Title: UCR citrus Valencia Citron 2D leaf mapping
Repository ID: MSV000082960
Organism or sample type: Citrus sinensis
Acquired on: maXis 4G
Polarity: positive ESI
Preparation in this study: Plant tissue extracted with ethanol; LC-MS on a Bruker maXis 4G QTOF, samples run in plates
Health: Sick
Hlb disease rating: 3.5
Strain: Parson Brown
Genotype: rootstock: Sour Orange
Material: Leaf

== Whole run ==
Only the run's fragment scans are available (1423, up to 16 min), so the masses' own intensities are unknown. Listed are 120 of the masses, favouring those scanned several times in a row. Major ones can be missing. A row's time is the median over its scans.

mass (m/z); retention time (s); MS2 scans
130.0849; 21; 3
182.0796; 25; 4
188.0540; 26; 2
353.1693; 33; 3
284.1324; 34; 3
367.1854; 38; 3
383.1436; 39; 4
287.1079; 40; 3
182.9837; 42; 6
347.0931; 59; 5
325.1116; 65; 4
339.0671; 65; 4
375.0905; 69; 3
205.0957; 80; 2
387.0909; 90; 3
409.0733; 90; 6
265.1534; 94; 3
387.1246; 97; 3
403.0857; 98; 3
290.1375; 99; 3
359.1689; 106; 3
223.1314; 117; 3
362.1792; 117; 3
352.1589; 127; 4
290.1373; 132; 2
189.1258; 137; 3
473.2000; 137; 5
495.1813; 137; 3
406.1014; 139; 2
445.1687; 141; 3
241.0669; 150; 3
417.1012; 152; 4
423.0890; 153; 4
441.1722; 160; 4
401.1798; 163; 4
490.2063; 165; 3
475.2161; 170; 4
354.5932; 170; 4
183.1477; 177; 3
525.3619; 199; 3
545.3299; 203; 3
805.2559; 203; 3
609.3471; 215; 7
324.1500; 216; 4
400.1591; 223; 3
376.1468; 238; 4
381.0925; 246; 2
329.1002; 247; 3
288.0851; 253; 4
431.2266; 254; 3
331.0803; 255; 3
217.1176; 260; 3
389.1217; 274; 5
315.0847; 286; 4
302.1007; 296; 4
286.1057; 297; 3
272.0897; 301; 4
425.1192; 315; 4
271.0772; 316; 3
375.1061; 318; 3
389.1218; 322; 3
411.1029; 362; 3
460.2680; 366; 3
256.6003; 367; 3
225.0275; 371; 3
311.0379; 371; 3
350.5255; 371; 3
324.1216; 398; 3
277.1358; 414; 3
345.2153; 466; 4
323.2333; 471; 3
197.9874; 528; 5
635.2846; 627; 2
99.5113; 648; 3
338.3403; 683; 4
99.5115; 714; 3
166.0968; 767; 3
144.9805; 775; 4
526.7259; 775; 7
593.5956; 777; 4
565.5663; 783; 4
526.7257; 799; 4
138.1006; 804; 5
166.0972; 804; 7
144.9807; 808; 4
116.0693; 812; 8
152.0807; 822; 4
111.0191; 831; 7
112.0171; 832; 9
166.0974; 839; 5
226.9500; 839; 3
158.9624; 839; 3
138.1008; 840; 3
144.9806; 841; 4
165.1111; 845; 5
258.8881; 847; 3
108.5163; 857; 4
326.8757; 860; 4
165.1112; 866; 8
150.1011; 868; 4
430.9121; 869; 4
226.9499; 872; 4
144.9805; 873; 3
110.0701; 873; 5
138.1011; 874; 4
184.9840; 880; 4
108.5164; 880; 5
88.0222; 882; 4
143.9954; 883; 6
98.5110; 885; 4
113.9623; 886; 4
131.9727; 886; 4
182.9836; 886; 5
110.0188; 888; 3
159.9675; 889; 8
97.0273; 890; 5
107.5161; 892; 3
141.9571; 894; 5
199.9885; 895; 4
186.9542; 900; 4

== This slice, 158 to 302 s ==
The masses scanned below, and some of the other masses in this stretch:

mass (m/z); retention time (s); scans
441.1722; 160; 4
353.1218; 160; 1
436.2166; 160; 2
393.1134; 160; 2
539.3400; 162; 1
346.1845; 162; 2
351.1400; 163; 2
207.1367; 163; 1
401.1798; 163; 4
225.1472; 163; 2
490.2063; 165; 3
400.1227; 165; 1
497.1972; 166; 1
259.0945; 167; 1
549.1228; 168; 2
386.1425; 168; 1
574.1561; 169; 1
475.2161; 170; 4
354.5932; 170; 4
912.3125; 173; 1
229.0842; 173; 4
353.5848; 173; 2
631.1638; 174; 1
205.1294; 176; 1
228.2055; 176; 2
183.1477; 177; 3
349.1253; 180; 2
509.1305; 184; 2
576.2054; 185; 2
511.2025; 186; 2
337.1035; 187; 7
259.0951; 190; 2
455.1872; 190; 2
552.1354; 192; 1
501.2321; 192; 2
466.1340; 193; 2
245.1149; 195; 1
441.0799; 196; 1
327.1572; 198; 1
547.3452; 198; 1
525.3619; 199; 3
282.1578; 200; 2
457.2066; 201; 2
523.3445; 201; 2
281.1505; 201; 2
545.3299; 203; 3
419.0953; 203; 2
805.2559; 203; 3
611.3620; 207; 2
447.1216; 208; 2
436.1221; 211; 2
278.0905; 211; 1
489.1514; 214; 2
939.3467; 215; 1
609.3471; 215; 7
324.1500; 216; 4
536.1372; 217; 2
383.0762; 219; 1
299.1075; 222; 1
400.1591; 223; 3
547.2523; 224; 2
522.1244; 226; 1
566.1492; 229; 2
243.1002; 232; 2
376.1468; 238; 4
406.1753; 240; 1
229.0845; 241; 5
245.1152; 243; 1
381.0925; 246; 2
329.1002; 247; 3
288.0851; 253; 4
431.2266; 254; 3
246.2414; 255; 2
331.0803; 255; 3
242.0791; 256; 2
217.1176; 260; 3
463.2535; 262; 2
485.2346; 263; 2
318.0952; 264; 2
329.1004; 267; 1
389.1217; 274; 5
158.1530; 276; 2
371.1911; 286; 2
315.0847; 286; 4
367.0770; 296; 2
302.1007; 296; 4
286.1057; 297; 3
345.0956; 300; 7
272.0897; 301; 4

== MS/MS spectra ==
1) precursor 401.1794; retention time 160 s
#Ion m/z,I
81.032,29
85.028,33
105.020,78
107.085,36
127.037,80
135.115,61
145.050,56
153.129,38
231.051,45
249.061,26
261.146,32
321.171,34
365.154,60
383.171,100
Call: Tentative composition C19H29O9+. A better scan would help confirm this.
Annotated peaks: 81.032 C5H5O+; 85.028 C4H5O2+; 107.085 C8H11+; 127.037 C6H7O3+; 135.115 C10H15+; 145.050 C6H9O4+; 153.129 C10H17O+; 231.051 C9H11O7+ (C10H18O2 lost); 249.061 C9H13O8+ (C10H16O lost); 261.146 C16H21O3+ (C3H8O6 lost); 321.171 C18H25O5+ (CH4O4 lost); 383.171 C19H27O8+ (H2O lost)

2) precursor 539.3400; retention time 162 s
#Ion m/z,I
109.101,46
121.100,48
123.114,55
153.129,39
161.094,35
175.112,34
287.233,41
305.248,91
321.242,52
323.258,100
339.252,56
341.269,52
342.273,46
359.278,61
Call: Precursor loses C6H12O6 to 359.278. By mass alone: 153.129 C10H17O+, 109.101 C8H13+. No confident formula. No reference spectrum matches.

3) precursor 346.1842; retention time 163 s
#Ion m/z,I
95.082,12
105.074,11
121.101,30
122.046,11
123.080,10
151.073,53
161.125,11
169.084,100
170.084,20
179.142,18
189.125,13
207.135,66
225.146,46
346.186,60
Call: By mass alone: 121.101 C9H13+. No confident formula. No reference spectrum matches.

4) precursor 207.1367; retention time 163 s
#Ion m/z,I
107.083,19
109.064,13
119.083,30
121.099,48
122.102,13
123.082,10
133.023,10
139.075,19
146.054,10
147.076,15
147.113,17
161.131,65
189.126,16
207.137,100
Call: Tentative composition C13H19O2+.

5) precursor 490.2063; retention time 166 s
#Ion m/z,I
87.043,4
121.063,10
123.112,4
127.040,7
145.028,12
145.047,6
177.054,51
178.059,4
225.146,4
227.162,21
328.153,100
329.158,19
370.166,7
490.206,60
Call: C25H32NO9+; most likely C25H31NO9 as [M+H]+. No structure assigned.
Annotated peaks: 87.043 C4H7O2+; 127.040 C6H7O3+; 145.028 C9H5O2+; 177.054 C10H9O3+; 225.146 C13H21O3+; 328.153 C19H22NO4+ (C6H10O5 lost); 370.166 C21H24NO5+ (C4H8O4 lost); 490.206 precursor

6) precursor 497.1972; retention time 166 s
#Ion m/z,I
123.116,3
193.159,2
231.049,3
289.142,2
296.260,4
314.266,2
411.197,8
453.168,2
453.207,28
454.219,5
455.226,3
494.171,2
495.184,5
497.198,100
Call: C22H34NaO11+; most likely C22H34O11 as [M+Na]+. No structure assigned. This ion alone may not settle the call.
Annotated peaks: 193.159 C13H21O+; 411.197 C19H32NaO8+ (C3H2O3 lost); 453.207 C21H34NaO9+ (CO2 lost); 497.198 precursor

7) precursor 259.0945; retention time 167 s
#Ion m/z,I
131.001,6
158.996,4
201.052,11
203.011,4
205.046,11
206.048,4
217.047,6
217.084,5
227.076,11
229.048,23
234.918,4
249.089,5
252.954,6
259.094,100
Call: Ion formula C15H15O4+; adduct and structure open. A better scan would help confirm this.

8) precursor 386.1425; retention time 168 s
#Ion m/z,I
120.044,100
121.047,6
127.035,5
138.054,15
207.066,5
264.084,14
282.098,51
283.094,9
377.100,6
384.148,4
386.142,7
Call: C17H24NO9+; most likely C17H23NO9 as [M+H]+. No structure assigned. Likely class: Benzene and substituted derivatives.
Annotated peaks: 120.044 C7H6NO+; 138.054 C7H8NO2+; 207.066 C11H11O4+ (C6H13NO5 lost); 282.098 C13H16NO6+ (C4H8O3 lost); 386.142 precursor

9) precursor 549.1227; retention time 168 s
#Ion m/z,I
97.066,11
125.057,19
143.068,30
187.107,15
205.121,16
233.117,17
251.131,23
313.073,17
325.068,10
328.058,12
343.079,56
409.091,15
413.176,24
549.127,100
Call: Tentative composition C25H25O14+. A better scan would help confirm this.

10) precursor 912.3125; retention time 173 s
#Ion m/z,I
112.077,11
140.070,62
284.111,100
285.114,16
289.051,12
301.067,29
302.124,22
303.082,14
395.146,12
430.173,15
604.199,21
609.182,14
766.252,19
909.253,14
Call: Precursor loses C6H10O4 to 766.252. By mass alone: 112.077 C6H10NO+. No confident formula. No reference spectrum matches.

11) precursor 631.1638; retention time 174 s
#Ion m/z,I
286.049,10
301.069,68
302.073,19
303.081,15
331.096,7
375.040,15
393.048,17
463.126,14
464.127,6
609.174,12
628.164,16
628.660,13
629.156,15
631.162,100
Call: Likely Diosmin, COc1ccc(-c2cc(=O)c3c(O)cc(OC4OC(COC5OC(C)C(O)C(O)C5O)C(O)C(O)C4O)cc3o2)cc1O or a close isomer (C28H32O15, [M+Na]+).
Annotated peaks: 393.048 C17H13O11+; 463.126 C22H23O11+ (C6H9NaO4 lost); 631.162 precursor
Chance of each structure for C28H32O15 [M+Na]+: Diosmin, COc1ccc(-c2cc(=O)c3c(O)cc(OC4OC(COC5OC(C)C(O)C(O)C5O)C(O)C(O)C4O)cc3o2)cc1O 15%; COc1ccc(-c2oc3cc(OC4OC(CO)C(O)C(O)C4OC4OC(C)C(O)C(O)C4O)cc(O)c3c(=O)c2O)cc1 4%; 7-O-[alpha-rhamnosyl-(1->2)-glucosyl]chrysoeriol, COc1cc(-c2cc(=O)c3c(O)cc(OC4OC(CO)C(O)C(O)C4OC4OC(C)C(O)C(O)C4O)cc3o2)ccc1O 3%; none of these 78%

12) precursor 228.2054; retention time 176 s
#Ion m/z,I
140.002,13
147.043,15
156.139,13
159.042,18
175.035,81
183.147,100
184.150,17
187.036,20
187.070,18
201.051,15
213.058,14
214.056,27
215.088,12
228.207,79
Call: Tentative composition C12H26N3O+. The call may need more than this one scan. Some main peaks are unassigned, so the spectrum may be mixed.

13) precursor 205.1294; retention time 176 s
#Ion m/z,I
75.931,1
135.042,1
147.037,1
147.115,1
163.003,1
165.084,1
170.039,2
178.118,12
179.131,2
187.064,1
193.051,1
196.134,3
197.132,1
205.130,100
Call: Tentative composition C10H18N2NaO+. A better scan would help confirm this.

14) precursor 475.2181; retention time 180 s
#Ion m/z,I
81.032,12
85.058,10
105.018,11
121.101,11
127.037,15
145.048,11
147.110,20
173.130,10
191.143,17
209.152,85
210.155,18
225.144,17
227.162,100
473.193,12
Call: This mass peaks at the same time as that of scan 6, and together they fit one molecule, C22H34O11, as [M+Na]+ there and [M+H]+ here. That would make the ion C22H35O11+.
Annotated peaks: 105.018 C3H5O4+; 121.101 C9H13+; 145.048 C6H9O4+; 191.143 C13H19O+; 209.152 C13H21O2+; 227.162 C13H23O3+

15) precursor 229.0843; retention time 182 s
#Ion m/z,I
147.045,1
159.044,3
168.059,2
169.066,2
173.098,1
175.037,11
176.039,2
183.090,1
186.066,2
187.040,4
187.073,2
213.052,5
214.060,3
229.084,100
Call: Ion formula C14H13O3+; adduct and structure open. A better scan would help confirm this.

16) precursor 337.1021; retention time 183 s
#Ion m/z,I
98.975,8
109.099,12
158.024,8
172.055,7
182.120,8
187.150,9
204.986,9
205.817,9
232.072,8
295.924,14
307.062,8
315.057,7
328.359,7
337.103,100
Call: Tentative composition C18H18NaO5+. This ion alone may not settle the call.

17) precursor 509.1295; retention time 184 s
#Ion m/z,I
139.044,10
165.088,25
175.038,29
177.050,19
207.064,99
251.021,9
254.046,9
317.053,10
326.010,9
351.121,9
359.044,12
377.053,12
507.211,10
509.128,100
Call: No confident formula. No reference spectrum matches.

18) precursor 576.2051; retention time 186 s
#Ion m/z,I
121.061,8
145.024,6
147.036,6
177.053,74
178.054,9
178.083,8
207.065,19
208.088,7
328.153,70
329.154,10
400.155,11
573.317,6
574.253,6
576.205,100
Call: C28H34NO12+; most likely C28H33NO12 as [M+H]+. No structure assigned. A better scan would help confirm this.
Annotated peaks: 207.065 C11H11O4+; 328.153 C19H22NO4+; 400.155 C25H22NO4+; 576.205 precursor

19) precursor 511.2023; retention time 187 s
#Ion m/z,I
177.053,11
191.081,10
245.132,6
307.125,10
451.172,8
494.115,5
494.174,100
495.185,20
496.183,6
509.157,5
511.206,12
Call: Precursor loses NH3 to 494.174. Candidate ion formulas, none certain: C22H31N4O10+, score 0.53; C25H30F3N2O6+, score 0.22; C25H32N2NaO8+, score 0.09. Under C22H31N4O10+: fragment formulas: 494.174 C22H28N3O10+, 451.172 C21H27N2O9+, 307.125 C10H19N4O7+, 245.132 C19H17+, 191.081 C10H11N2O2+. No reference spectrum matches.

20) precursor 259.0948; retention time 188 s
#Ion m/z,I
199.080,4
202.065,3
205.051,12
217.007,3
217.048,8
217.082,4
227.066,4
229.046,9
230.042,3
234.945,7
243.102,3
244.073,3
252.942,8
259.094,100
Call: Ion formula C15H15O4+; adduct and structure open. A better scan would help confirm this.

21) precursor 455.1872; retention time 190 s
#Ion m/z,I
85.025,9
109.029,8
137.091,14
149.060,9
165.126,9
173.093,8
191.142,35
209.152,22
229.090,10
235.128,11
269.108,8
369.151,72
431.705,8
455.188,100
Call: C20H32NaO10+; most likely C20H32O10 as [M+Na]+. No structure assigned. A better scan would help confirm this.
Annotated peaks: 85.025 C2H6NaO2+; 109.029 C6H5O2+; 149.060 C9H9O2+; 173.093 C10H14NaO+; 229.090 C7H17O8+; 235.128 C12H20NaO3+; 455.188 precursor

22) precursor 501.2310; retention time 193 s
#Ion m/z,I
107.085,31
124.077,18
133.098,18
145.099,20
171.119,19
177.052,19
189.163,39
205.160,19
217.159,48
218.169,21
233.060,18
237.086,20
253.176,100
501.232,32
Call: By mass alone: 124.077 C7H10NO+. No confident formula. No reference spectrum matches.

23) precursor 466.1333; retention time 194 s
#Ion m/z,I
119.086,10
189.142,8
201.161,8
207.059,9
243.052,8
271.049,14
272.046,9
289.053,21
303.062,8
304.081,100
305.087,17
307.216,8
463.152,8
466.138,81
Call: Tentative composition C21H24NO11+.
Annotated peaks: 119.086 C9H11+; 243.052 C10H11O7+; 289.053 C11H13O9+ (C10H11NO2 lost); 304.081 C15H14NO6+ (C6H10O5 lost); 305.087 C12H17O9+ (C9H7NO2 lost); 466.138 precursor

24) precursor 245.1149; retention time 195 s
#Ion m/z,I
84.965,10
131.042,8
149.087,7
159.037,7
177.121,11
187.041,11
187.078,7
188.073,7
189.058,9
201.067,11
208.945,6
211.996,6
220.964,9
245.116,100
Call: Ion formula C15H17O3+; adduct and structure open. A better scan would help confirm this.

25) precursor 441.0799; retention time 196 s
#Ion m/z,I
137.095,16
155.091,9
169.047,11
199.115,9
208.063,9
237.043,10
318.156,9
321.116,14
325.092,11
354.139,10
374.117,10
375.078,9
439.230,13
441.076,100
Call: Tentative composition C20H18NaO10+. This ion alone may not settle the call.

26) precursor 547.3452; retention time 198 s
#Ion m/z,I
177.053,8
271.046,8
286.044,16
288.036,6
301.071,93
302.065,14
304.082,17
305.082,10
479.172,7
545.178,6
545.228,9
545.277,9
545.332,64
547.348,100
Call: Tentative composition C26H52NaO10+. This ion alone may not settle the call.

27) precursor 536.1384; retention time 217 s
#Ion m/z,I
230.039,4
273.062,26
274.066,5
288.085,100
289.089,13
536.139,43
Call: Ion formula C24H26NO13+; adduct and structure open.
Annotated peaks: 288.085 C15H14NO5+; 536.139 precursor

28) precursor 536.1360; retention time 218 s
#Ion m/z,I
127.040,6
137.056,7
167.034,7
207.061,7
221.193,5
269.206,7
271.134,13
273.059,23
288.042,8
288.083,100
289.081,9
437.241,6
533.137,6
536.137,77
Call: Ion formula C24H26NO13+; adduct and structure open. A better scan would help confirm this.
Annotated peaks: 167.034 C8H7O4+; 271.134 C17H19O3+; 273.059 C11H13O8+; 536.137 precursor

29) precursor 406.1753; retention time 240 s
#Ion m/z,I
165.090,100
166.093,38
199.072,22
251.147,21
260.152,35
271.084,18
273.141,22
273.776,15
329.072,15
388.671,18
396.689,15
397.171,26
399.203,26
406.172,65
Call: No confident formula. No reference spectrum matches.

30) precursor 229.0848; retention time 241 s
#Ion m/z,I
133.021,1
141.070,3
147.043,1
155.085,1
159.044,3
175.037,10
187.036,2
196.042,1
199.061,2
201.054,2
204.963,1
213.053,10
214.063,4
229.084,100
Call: Tentative composition C14H13O3+.
Annotated peaks: 141.070 C11H9+ (C3H4O3 lost); 147.043 C9H7O2+ (C5H6O lost); 155.085 C12H11+ (C2H2O3 lost); 159.044 C10H7O2+ (C4H6O lost); 175.037 C10H7O3+ (C4H6 lost); 201.054 C12H9O3+ (C2H4 lost); 213.053 C13H9O3+ (CH4 lost); 229.084 precursor

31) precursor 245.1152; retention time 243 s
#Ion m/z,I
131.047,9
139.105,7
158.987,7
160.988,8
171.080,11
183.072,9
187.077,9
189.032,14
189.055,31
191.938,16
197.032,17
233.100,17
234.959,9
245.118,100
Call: Ion formula C15H17O3+; adduct and structure open. A better scan would help confirm this.

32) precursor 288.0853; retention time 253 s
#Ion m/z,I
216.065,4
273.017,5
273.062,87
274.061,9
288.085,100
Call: C15H14NO5+; most likely C15H13NO5 as [M+H]+. No structure assigned.
Annotated peaks: 216.065 C12H10NO3+ (C3H4O2 lost); 288.085 precursor

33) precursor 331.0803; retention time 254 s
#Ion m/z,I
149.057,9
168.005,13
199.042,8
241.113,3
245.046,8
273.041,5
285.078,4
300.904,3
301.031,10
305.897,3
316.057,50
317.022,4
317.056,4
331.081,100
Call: Ion formula C17H15O7+; adduct and structure open. Likely class: Flavonoids.
Annotated peaks: 245.046 C13H9O5+ (C4H6O2 lost); 273.041 C14H9O6+ (C3H6O lost); 285.078 C16H13O5+ (CH2O2 lost); 301.031 C15H9O7+ (C2H6 lost); 331.081 precursor

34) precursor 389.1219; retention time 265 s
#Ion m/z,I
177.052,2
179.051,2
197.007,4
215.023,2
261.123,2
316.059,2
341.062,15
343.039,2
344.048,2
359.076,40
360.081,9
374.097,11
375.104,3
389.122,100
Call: [M+H]+ of C20H20O8: 5-Demethylnobiletin, COc1ccc(-c2cc(=O)c3c(O)c(OC)c(OC)c(OC)c3o2)cc1OC, or an isomer much like it. Likely class: Flavonoids.
Annotated peaks: 197.007 C8H5O6+ (C12H16O2 lost); 341.062 C18H13O7+; 359.076 C18H15O8+ (C2H6 lost); 375.104 C19H19O8+ (CH2 lost); 389.122 precursor
Chance of each structure for C20H20O8 [M+H]+: 5-Demethylnobiletin, COc1ccc(-c2cc(=O)c3c(O)c(OC)c(OC)c(OC)c3o2)cc1OC 23%; UNII-8YB4C23QVN, COc1ccc(-c2cc(=O)c3c(OC)c(OC)c(O)c(OC)c3o2)cc1OC 7%; none of these 70%

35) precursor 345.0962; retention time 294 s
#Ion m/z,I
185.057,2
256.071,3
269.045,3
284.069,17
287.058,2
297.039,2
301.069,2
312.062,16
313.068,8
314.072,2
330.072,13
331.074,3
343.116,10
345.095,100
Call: C18H17O7+; most likely C18H16O7 as [M+H]+. No structure assigned. Likely class: Flavonoids.
Annotated peaks: 269.045 C15H9O5+ (C3H8O2 lost); 297.039 C16H9O6+; 301.069 C16H13O6+ (C2H4O lost); 345.095 precursor
Chance of each structure for C18H16O7 [M+H]+: Cirsilineol, COc1cc(-c2cc(=O)c3c(O)c(OC)c(OC)cc3o2)ccc1O 50%; Eupatorin, COc1ccc(-c2cc(=O)c3c(O)c(OC)c(OC)cc3o2)cc1O 31%; none of these 19%

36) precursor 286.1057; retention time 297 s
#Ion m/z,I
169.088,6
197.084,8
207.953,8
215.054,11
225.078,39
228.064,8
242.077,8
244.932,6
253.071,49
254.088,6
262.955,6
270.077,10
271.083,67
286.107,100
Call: C16H16NO4+; most likely C16H15NO4 as [M+H]+. No structure assigned.
Annotated peaks: 228.064 C13H10NO3+ (C3H6O lost); 270.077 C15H12NO4+ (CH4 lost); 286.107 precursor
Chance of each structure for C16H15NO4 [M+H]+: Arborinine, COc1cc2c(c(O)c1OC)c(=O)c1ccccc1n2C 12%; 2-hydroxy-1,3-dimethoxy-10-methylacridin-9-one, COc1cc2c(c(OC)c1O)c(=O)c1ccccc1n2C 3%; none of these 85%

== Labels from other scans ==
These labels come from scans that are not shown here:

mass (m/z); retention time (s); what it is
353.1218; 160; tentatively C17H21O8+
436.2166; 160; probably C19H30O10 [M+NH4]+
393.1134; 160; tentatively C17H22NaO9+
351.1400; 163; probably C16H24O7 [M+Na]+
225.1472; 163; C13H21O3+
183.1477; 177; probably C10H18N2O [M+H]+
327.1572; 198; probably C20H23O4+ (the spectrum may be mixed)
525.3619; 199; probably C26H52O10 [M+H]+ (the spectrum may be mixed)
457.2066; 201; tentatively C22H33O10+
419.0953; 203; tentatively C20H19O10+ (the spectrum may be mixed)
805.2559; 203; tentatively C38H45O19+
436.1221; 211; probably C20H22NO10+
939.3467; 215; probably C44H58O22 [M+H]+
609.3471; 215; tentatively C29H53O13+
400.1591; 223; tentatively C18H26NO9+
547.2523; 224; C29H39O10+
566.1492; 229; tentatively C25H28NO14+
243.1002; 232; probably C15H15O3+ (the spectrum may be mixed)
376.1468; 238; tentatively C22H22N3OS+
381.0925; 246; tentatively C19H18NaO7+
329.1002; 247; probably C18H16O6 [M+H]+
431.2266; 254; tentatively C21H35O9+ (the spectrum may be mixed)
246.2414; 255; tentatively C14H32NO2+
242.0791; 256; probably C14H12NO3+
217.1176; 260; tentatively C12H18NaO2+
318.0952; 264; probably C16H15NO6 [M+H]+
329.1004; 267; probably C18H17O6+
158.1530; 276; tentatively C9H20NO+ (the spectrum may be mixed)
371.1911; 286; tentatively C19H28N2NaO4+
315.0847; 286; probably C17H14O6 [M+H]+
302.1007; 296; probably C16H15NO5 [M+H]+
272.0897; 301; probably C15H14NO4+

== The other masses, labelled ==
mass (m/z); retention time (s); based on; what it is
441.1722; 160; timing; probably [M+Na]+ of the molecule that gives 436.2166 (C19H30O10)
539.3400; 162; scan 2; not assigned
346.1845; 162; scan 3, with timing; probably [M+NH4]+ of the molecule that gives 351.1400 (C16H24O7)
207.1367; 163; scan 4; tentatively C13H19O2+
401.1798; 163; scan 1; tentatively C19H29O9+
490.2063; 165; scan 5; probably C25H31NO9 [M+H]+
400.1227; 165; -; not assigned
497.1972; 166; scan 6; probably C22H34O11 [M+Na]+
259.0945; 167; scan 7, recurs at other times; probably C15H15O4+ (perhaps background, or a peak's tail)
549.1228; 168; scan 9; tentatively C25H25O14+
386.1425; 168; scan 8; probably C17H23NO9 [M+H]+
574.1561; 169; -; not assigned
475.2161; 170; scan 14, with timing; probably [M+H]+ of the molecule that gives 497.1972 (C22H34O11)
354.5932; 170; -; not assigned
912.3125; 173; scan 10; not assigned
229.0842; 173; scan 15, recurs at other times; probably C14H13O3+ (perhaps background, or a peak's tail)
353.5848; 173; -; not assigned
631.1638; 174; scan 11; likely Diosmin or an isomer, C28H32O15 [M+Na]+
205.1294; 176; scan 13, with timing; probably [M+Na]+ of the molecule that gives 183.1477 (C10H18N2O)
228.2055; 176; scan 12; tentatively C12H26N3O+ (the spectrum may be mixed)
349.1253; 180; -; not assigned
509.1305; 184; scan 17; not assigned
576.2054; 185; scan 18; probably C28H33NO12 [M+H]+
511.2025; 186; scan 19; not assigned
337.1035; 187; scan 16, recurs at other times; tentatively C18H18NaO5+ (perhaps background, or a peak's tail)
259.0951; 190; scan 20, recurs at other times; probably C15H15O4+ (perhaps background, or a peak's tail)
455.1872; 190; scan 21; probably C20H32O10 [M+Na]+
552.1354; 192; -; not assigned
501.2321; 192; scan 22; not assigned
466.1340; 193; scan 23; tentatively C21H24NO11+
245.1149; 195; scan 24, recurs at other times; probably C15H17O3+ (perhaps background, or a peak's tail)
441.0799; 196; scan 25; tentatively C20H18NaO10+
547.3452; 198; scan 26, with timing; probably [M+Na]+ of the molecule that gives 525.3619 (C26H52O10)
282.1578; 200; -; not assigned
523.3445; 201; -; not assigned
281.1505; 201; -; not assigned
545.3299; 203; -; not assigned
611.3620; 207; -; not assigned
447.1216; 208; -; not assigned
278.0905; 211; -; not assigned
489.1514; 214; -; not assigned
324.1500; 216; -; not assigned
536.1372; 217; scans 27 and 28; C24H26NO13+
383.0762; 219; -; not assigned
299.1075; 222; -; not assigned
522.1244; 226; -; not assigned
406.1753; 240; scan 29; not assigned
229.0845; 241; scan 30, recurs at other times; tentatively C14H13O3+ (perhaps background, or a peak's tail)
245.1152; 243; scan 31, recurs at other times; probably C15H17O3+ (perhaps background, or a peak's tail)
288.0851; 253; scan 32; probably C15H13NO5 [M+H]+
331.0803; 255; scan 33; C17H15O7+
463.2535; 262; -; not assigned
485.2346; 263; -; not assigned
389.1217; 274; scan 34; 5-Demethylnobiletin or an isomer, C20H20O8 [M+H]+
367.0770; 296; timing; probably [M+Na]+ of the molecule that gives 345.0956 (C18H16O7)
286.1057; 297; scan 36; probably C16H15NO4 [M+H]+
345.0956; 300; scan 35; probably C18H16O7 [M+H]+

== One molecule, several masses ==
- At 160 s, 2 masses probably come from one molecule, C19H30O10: 436.2166 [M+NH4]+ and 441.1722 [M+Na]+.
- At 163 s, 2 masses probably come from one molecule, C16H24O7: 351.1400 [M+Na]+ and 346.1845 [M+NH4]+.
- At 166 s, 2 masses probably come from one molecule, C22H34O11: 497.1972 [M+Na]+ and 475.2161 [M+H]+.
- At 177 s, 2 masses probably come from one molecule, C10H18N2O: 183.1477 [M+H]+ and 205.1294 [M+Na]+.
- At 199 s, 2 masses probably come from one molecule, C26H52O10: 525.3619 [M+H]+ and 547.3452 [M+Na]+.
- At 300 s, 2 masses probably come from one molecule, C18H16O7: 345.0956 [M+H]+ and 367.0770 [M+Na]+.